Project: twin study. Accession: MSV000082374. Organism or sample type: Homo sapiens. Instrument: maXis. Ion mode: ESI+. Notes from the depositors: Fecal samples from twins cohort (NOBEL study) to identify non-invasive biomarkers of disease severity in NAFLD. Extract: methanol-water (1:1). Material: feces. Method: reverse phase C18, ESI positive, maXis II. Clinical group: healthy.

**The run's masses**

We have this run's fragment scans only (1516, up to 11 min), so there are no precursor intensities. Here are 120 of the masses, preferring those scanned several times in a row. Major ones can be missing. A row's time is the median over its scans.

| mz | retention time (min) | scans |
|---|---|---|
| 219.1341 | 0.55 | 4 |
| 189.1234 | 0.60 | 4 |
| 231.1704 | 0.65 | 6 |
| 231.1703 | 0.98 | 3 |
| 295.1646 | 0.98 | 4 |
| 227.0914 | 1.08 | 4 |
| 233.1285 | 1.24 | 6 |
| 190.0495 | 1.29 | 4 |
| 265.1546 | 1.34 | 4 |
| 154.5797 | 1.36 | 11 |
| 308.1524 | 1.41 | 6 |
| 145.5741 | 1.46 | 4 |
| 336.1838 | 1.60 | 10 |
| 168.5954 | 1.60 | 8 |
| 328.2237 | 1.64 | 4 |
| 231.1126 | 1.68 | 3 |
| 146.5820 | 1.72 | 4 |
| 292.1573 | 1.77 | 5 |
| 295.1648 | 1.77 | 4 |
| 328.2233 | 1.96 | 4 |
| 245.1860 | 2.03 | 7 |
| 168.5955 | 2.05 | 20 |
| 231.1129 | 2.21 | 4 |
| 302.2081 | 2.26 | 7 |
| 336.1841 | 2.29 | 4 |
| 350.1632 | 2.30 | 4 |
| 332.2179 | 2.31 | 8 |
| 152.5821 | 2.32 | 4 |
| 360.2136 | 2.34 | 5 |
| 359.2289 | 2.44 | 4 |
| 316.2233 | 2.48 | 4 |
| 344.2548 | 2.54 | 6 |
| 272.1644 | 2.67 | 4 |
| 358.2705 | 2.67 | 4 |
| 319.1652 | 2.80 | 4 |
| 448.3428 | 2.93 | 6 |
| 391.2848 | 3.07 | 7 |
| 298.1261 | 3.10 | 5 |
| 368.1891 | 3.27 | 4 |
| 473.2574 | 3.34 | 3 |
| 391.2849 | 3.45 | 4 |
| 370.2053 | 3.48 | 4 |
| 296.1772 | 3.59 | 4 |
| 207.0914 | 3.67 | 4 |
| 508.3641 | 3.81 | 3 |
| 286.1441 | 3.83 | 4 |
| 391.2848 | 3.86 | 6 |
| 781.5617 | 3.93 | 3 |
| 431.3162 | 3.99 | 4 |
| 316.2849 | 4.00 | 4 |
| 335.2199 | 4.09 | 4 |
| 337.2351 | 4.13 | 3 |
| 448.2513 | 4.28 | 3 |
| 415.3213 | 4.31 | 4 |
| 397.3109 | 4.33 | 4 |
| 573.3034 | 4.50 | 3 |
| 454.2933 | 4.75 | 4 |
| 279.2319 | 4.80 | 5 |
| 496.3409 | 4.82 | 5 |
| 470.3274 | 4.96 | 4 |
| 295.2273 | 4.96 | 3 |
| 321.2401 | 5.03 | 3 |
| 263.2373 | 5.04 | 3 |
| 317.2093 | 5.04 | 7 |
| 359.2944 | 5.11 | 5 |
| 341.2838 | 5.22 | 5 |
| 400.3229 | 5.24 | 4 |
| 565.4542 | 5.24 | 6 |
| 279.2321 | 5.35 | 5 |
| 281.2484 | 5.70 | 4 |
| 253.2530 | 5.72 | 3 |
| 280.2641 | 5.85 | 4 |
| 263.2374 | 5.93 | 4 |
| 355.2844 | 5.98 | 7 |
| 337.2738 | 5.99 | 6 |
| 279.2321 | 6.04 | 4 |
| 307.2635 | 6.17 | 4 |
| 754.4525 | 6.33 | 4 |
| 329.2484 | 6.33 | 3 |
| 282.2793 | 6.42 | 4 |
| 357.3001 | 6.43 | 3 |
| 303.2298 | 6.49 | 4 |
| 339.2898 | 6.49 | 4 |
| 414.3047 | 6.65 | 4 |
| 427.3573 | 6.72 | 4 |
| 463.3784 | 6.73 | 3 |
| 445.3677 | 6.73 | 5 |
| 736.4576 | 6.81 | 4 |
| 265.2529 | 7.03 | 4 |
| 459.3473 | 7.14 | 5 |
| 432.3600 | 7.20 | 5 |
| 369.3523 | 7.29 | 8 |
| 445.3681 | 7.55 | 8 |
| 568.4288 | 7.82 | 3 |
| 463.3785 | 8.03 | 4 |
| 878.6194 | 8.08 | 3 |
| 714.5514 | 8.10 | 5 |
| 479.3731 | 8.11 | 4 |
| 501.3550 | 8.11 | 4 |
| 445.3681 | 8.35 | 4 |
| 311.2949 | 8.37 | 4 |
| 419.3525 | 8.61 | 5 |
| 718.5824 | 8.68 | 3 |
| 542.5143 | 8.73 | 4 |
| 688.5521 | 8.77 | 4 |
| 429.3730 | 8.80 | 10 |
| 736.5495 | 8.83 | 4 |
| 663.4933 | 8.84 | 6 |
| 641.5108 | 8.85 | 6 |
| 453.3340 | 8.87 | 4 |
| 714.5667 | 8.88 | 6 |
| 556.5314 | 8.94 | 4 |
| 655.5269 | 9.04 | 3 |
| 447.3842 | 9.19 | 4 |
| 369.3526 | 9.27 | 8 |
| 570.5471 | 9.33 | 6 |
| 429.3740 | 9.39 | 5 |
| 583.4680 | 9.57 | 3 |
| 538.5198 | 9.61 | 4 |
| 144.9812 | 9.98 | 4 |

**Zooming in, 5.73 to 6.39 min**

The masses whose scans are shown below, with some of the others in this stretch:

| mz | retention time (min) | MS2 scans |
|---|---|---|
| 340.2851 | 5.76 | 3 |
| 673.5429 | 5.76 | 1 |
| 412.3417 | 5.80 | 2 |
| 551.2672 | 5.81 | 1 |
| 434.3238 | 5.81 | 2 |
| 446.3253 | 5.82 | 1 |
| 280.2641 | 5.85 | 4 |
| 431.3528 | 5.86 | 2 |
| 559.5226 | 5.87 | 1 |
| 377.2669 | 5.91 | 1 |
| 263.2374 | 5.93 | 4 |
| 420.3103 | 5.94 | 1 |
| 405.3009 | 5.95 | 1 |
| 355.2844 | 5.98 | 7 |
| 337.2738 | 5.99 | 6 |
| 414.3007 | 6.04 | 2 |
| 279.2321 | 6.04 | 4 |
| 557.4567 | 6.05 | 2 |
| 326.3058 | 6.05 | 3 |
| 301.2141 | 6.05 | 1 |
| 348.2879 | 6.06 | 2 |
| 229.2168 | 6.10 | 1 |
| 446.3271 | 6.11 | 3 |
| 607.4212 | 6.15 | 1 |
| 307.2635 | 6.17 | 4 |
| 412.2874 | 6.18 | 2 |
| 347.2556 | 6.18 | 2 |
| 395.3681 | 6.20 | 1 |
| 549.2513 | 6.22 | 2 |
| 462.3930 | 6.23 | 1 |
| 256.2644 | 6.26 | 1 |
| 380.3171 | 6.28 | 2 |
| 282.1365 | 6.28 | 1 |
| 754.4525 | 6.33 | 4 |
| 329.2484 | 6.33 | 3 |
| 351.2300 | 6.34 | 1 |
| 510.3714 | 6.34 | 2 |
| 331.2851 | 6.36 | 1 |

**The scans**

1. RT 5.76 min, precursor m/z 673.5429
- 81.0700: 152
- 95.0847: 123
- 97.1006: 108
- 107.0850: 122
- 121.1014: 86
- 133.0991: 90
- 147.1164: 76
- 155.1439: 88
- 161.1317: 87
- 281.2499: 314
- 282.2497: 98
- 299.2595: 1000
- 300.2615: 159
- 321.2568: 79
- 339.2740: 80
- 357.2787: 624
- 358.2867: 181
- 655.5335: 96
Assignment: Tentative composition C42H73O6+.

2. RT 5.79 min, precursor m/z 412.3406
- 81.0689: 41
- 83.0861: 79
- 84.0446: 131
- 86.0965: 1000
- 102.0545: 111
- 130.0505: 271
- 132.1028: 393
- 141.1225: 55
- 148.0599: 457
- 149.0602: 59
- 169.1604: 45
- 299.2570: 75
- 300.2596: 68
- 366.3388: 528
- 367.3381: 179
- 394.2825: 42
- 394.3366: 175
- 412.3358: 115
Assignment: The ion is C24H46NO4+. Estimated probability 0.92. Likely class: Carboxylic acids and derivatives. A better scan would help confirm this.
Assigned peaks:
- 81.0689 = C6H9+
- 83.0861 = C6H11+
- 84.0446 = C4H6NO+
- 86.0965 = C5H12N+
- 102.0545 = C4H8NO2+
- 148.0599 = C5H10NO4+
- 149.0602 = C9H9O2+
- 299.2570 = C18H35O3+ (loss of C6H11NO)
- 412.3358 = precursor

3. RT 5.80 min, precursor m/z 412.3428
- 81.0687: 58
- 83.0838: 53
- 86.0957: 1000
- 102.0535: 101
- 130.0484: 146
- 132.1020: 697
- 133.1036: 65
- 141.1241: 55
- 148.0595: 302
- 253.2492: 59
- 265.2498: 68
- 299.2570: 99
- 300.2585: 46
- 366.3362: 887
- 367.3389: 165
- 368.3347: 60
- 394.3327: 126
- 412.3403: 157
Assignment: The ion is C24H46NO4+. A better scan would help confirm this. Estimated probability 0.97.
Assigned peaks:
- 81.0687 = C6H9+
- 86.0957 = C5H12N+
- 132.1020 = C6H14NO2+
- 148.0595 = C5H10NO4+
- 299.2570 = C18H35O3+ (loss of C6H11NO)
- 366.3362 = C23H44NO2+ (loss of CH2O2)
- 412.3403 = precursor

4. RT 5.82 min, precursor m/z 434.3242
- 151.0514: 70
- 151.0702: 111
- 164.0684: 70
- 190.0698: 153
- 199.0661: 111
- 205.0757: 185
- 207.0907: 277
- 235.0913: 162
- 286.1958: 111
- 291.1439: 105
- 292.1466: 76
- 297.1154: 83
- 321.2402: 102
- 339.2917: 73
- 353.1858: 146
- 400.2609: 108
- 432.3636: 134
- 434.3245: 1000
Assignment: The ion is C24H45NNaO4+. This ion alone may not settle the call.

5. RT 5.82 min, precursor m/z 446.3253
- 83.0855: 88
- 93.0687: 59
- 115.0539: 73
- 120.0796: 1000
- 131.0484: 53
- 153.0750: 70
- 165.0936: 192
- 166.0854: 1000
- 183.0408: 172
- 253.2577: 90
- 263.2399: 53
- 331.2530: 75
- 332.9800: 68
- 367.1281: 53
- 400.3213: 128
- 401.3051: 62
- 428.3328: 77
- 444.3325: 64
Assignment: Tentative composition C27H44NO4+. Estimated probability 0.80. Likely class: Carboxylic acids and derivatives.
Assigned peaks:
- 83.0855 = C6H11+
- 93.0687 = C7H9+
- 115.0539 = C9H7+
- 120.0796 = C8H10N+
- 131.0484 = C9H7O+
- 166.0854 = C9H12NO2+
- 400.3213 = C26H42NO2+ (loss of CH2O2)
- 401.3051 = C26H41O3+ (loss of CH3NO)

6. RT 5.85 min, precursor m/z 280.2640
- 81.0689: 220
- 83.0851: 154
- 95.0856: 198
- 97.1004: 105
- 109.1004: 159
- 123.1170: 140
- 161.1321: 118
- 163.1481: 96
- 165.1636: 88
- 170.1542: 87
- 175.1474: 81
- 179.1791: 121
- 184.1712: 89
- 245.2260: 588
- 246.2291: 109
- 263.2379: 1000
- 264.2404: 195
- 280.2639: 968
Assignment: Tentative composition C18H34NO+. Estimated probability 0.89.
Assigned peaks:
- 81.0689 = C6H9+ (loss of C12H25NO)
- 83.0851 = C6H11+ (loss of C12H23NO)
- 95.0856 = C7H11+ (loss of C11H23NO)
- 97.1004 = C7H13+ (loss of C11H21NO)
- 109.1004 = C8H13+ (loss of C10H21NO)
- 123.1170 = C9H15+ (loss of C9H19NO)
- 163.1481 = C12H19+ (loss of C6H15NO)
- 165.1636 = C12H21+ (loss of C6H13NO)
- 170.1542 = C10H20NO+ (loss of C8H14)
- 179.1791 = C13H23+ (loss of C5H11NO)
- 245.2260 = C18H29+ (loss of H2O + NH3)
- 280.2639 = precursor

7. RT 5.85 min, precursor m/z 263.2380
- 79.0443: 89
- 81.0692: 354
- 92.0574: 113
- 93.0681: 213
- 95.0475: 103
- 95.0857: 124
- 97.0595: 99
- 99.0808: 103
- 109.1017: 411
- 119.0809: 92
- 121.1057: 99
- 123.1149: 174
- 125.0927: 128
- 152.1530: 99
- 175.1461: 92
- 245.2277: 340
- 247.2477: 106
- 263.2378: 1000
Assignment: Neutral losses: H2O to 245.2277. Small ions: 95.0857 C7H11+, 81.0692 C6H9+.

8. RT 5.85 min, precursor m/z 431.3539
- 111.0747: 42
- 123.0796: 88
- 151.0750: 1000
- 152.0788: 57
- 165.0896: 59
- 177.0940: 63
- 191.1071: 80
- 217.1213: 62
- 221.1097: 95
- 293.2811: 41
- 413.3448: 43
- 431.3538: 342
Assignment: The ion is C28H47O3+. A better scan would help confirm this. Estimated probability 0.95.
Assigned peaks:
- 123.0796 = C8H11O+
- 151.0750 = C9H11O2+
- 165.0896 = C10H13O2+
- 217.1213 = C14H17O2+
- 431.3538 = precursor

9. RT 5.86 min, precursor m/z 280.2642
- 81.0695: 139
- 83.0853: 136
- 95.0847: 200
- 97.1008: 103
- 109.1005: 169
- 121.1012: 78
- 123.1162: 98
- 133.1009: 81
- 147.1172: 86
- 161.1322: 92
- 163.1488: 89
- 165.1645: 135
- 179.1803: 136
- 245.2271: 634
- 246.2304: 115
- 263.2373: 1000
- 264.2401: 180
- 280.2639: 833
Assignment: Tentative composition C18H34NO+.

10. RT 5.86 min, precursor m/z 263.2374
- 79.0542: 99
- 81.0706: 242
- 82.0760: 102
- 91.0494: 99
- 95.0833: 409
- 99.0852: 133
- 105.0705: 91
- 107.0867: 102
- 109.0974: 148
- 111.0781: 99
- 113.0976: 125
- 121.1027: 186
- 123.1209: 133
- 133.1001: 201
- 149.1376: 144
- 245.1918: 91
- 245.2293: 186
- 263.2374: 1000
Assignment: The ion is C18H31O+. May be an in-source fragment.

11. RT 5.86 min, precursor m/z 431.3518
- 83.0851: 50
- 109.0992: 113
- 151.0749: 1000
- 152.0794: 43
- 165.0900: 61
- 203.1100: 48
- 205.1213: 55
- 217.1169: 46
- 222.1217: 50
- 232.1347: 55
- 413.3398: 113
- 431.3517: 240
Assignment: The ion is C28H47O3+. Estimated probability 0.94.
Assigned peaks:
- 83.0851 = C6H11+
- 151.0749 = C9H11O2+
- 165.0900 = C10H13O2+
- 205.1213 = C13H17O2+
- 413.3398 = C28H45O2+ (loss of H2O)
- 431.3517 = precursor

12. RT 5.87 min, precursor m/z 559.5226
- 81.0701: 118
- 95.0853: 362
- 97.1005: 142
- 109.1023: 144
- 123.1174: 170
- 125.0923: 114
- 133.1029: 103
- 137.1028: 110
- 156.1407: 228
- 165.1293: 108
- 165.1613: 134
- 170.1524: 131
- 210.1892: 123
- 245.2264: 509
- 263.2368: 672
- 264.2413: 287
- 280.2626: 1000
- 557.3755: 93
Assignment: Possibly a dimer of the ion at 280.2626. Small ions: 97.1005 C7H13+, 95.0853 C7H11+, 81.0701 C6H9+.

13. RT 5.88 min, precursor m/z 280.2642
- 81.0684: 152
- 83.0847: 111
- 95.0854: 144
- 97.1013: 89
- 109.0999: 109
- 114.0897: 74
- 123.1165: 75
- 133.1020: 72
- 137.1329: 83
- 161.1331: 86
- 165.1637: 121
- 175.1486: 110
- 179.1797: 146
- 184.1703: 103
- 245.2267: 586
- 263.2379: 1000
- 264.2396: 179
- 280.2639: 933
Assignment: Tentative composition C18H34NO+.

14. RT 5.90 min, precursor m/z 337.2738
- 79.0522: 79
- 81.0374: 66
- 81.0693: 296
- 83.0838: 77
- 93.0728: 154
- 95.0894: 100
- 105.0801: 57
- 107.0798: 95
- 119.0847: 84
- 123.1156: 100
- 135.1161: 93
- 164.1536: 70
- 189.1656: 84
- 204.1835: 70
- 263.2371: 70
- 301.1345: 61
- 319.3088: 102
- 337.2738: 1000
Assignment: Tentatively the lipid MG 18:2 (C21H38O4, [M+H-H2O]+).

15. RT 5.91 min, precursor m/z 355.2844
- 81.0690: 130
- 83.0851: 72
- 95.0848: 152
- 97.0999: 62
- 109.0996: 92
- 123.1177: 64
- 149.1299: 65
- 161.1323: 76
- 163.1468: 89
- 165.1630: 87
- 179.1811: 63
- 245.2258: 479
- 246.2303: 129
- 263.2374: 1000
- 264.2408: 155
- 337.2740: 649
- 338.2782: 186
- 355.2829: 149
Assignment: The ion is C21H39O4+. A better scan would help confirm this.

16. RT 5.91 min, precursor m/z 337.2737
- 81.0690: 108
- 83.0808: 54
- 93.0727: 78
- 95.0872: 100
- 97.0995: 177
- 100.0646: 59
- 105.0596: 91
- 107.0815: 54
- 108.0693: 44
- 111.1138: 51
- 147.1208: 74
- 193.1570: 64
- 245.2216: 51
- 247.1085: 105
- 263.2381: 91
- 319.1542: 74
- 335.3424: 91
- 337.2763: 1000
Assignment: Small ions: 107.0815 C3H11N2O2+, 81.0690 C6H9+.

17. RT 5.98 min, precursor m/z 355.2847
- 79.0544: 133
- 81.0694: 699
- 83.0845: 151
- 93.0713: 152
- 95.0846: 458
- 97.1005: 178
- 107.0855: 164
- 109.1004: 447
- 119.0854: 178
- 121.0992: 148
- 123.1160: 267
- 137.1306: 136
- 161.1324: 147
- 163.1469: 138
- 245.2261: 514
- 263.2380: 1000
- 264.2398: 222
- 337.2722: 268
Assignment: The ion is C21H39O4+. Estimated probability 1.00.
Assigned peaks:
- 79.0544 = C6H7+
- 81.0694 = C6H9+
- 83.0845 = C6H11+
- 95.0846 = C7H11+
- 97.1005 = C7H13+
- 107.0855 = C8H11+
- 109.1004 = C8H13+
- 119.0854 = C9H11+
- 123.1160 = C9H15+
- 161.1324 = C12H17+
- 163.1469 = C12H19+ (loss of C9H20O4)
- 245.2261 = C18H29+
- 337.2722 = C21H37O3+ (loss of H2O)

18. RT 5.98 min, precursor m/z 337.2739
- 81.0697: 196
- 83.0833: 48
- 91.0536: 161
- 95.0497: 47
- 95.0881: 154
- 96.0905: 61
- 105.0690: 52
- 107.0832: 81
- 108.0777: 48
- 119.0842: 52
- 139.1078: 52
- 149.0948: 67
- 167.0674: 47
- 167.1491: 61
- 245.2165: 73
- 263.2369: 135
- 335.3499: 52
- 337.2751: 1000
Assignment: Small ions: 105.0690 C8H9+, 91.0536 C7H7+, 81.0697 C6H9+. Commonly read as 91.0536 (benzyl or tropylium), though other structures fit.

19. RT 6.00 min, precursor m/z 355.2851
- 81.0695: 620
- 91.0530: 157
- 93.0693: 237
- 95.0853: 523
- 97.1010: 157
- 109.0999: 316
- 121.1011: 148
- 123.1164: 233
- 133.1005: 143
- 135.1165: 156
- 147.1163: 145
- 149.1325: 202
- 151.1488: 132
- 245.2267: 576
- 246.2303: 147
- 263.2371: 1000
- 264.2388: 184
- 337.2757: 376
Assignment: C21H39O4+; most likely C21H38O4 as [M+H]+. No structure assigned. Estimated probability 0.95.
Assigned peaks:
- 81.0695 = C6H9+
- 91.0530 = C7H7+
- 93.0693 = C7H9+
- 95.0853 = C7H11+
- 97.1010 = C7H13+
- 109.0999 = C8H13+
- 121.1011 = C9H13+
- 123.1164 = C9H15+
- 133.1005 = C10H13+
- 135.1165 = C10H15+
- 147.1163 = C11H15+
- 149.1325 = C11H17+
- 263.2371 = C18H31O+ (loss of C3H8O3)

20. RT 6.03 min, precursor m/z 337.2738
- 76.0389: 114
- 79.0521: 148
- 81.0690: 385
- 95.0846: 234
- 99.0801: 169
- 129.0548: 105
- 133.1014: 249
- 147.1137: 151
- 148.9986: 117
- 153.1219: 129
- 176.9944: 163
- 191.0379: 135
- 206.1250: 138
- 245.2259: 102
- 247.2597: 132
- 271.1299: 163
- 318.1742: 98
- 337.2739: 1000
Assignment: The ion is C21H37O3+.

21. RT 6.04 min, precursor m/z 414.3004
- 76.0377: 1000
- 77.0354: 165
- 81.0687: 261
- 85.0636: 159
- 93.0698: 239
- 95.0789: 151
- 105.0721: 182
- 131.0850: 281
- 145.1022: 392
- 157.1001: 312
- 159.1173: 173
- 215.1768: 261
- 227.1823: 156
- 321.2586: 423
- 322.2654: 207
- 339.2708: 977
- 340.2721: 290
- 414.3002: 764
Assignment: The ion is C26H40NO3+. A better scan would help confirm this.

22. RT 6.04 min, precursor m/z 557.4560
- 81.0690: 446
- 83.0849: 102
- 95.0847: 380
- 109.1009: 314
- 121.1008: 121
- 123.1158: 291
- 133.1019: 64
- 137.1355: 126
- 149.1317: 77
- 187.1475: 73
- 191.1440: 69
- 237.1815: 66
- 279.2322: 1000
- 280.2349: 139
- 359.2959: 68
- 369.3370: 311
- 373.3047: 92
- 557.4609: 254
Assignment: The ion is C36H61O4+. Estimated probability 1.00.
Assigned peaks:
- 81.0690 = C6H9+
- 83.0849 = C6H11+
- 95.0847 = C7H11+
- 109.1009 = C8H13+
- 121.1008 = C9H13+
- 123.1158 = C9H15+
- 149.1317 = C11H17+
- 187.1475 = C14H19+
- 557.4609 = precursor

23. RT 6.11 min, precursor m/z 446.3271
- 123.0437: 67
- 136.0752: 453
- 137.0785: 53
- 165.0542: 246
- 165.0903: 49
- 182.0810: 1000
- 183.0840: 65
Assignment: The ion is C27H44NO4+. Estimated probability 1.00. Likely class: Carboxylic acids and derivatives.
Assigned peaks:
- 123.0437 = C7H7O2+
- 136.0752 = C8H10NO+
- 165.0542 = C9H9O3+
- 165.0903 = C10H13O2+
- 182.0810 = C9H12NO3+

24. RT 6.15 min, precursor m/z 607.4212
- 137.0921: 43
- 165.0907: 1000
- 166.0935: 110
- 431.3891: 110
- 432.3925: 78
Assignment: Neutral losses: C6H8O6 to 431.3891. Small ions: 165.0907 C10H13O2+.

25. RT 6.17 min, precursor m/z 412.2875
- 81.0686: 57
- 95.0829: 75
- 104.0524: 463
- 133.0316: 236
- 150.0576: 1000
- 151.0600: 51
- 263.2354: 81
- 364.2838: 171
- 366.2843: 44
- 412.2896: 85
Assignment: Tentatively the lipid FA 18:2 amide of methionine (C23H41NO3S, [M+H]+). Estimated probability 0.59.
Assigned peaks:
- 81.0686 = C6H9+
- 104.0524 = C4H10NS+
- 133.0316 = C5H9O2S+
- 150.0576 = C5H12NO2S+
- 263.2354 = C18H31O+ (loss of C5H11NO2S)
- 364.2838 = C22H38NO3+ (loss of CH4S)
- 412.2896 = precursor

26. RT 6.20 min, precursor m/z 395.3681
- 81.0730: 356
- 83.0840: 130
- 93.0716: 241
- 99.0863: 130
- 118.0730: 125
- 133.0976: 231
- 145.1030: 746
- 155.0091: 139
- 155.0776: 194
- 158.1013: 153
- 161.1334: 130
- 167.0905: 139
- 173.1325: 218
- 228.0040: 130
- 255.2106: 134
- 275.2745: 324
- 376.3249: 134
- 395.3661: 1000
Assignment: Small ions: 173.1325 C13H17+.

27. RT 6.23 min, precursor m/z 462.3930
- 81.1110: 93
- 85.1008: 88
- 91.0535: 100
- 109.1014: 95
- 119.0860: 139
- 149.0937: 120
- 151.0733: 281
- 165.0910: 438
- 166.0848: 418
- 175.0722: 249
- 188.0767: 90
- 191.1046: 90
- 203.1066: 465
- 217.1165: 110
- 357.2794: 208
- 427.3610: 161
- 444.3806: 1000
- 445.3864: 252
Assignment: Neutral losses: H2O to 444.3806. Formula candidates: C29H52NO3+, score 0.88. The first would be C29H51NO3 as [M+H]+. Under C29H52NO3+: assigned ions: 444.3806 C29H50NO2+, 203.1066 C13H15O2+, 166.0848 C9H12NO2+, 165.0910 C10H13O2+, 119.0860 C9H11+, 109.1014 C8H13+, 91.0535 C7H7+, 85.1008 C6H13+.

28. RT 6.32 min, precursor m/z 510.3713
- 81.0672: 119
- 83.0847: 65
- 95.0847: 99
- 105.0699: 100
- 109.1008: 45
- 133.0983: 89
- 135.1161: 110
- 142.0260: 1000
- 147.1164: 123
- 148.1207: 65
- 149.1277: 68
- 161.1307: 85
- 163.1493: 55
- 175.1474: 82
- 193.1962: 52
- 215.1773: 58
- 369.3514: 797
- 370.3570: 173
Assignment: Level 3: C29H52NO4P | [M+H]+ | CC(C)CCCC(C)C1CCC2C3CC=C4CC(OP(=O)(O)OCCN)CCC4(C)C3CCC12C or isomer.
Assigned peaks:
- 83.0847 = C6H11+
- 95.0847 = C7H11+
- 105.0699 = C8H9+
- 109.1008 = C8H13+
- 135.1161 = C10H15+
- 142.0260 = C2H9NO4P+
- 147.1164 = C11H15+
- 175.1474 = C13H19+
- 369.3514 = C27H45+ (loss of C2H8NO4P)

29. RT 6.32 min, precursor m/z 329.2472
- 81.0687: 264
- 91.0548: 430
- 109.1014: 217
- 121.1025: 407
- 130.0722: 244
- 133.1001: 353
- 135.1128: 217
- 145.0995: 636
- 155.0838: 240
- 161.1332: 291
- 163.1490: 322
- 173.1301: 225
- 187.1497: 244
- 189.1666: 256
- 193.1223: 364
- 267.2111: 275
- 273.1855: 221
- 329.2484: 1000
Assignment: The ion is C22H33O2+.

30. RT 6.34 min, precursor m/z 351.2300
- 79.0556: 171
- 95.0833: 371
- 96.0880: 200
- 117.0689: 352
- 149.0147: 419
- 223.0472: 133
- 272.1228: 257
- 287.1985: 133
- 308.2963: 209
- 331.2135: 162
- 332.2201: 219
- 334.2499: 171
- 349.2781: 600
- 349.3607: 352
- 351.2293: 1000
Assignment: Tentative composition C22H32NaO2+. This ion alone may not settle the call. Some main peaks are unassigned, so the spectrum may be mixed.

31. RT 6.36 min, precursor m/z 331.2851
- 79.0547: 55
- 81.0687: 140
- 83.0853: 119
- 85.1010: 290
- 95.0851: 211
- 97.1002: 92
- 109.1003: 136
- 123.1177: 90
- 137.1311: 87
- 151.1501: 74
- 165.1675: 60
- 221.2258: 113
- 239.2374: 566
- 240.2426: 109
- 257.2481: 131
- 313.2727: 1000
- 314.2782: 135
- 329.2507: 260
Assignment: Tentatively the lipid MG 16:0 (C19H38O4, [M+H]+). A better scan would help confirm this. Estimated probability 0.58.
Assigned peaks:
- 79.0547 = C6H7+
- 81.0687 = C6H9+
- 83.0853 = C6H11+
- 85.1010 = C6H13+
- 95.0851 = C7H11+
- 97.1002 = C7H13+
- 109.1003 = C8H13+
- 137.1311 = C10H17+
- 221.2258 = C16H29+
- 313.2727 = C19H37O3+ (loss of H2O)

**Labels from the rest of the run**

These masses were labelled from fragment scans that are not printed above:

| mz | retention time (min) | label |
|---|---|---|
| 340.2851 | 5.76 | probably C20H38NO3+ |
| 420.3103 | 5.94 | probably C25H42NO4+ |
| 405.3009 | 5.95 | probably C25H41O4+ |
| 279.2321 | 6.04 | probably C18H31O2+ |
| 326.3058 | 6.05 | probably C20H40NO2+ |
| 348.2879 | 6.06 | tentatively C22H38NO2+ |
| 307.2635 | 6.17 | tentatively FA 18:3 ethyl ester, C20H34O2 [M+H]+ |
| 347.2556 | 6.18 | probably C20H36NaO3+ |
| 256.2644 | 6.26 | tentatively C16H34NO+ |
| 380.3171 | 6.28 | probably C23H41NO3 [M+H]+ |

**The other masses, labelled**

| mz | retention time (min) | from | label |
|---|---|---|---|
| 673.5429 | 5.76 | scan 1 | tentatively C42H73O6+ |
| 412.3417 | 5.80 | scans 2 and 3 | probably C24H46NO4+ |
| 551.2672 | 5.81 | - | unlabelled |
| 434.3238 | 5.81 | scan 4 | probably C24H45NNaO4+ |
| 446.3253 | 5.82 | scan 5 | tentatively C27H44NO4+ |
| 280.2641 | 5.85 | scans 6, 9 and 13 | tentatively C18H34NO+ |
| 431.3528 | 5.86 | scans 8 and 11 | probably C28H47O3+ |
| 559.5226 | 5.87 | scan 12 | unlabelled |
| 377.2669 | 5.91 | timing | probably [M+Na]+ of the molecule that gives 355.2844 (C21H38O4) |
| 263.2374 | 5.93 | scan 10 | probably C18H31O+ |
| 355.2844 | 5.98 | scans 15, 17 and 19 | probably C21H38O4 [M+H]+ |
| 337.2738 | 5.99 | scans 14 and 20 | tentatively MG 18:2, C21H38O4 [M+H-H2O]+ |
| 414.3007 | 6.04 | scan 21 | probably C26H40NO3+ |
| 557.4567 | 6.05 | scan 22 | C36H61O4+ |
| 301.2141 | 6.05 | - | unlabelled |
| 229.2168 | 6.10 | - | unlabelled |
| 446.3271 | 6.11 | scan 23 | C27H44NO4+ |
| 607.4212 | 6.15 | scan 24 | unlabelled |
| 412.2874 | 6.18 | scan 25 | tentatively FA 18:2 amide of methionine, C23H41NO3S [M+H]+ |
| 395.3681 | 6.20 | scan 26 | unlabelled |
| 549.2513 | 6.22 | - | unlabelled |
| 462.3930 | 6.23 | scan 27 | unlabelled |
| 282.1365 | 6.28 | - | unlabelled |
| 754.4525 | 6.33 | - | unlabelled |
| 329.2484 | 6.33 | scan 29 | probably C22H33O2+ |
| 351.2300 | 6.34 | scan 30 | tentatively C22H32NaO2+ (the spectrum may be mixed) |
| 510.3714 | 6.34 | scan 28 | tentatively CC(C)CCCC(C)C1CCC2C3CC=C4CC(OP(=O)(O)OCCN)CCC4(C)C3CCC12C or an isomer, C29H52NO4P [M+H]+ |
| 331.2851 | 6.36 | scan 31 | tentatively MG 16:0, C19H38O4 [M+H]+ |

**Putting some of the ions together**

- At 5.98 min, 2 masses probably come from one molecule, C21H38O4: 355.2844 [M+H]+ and 377.2669 [M+Na]+.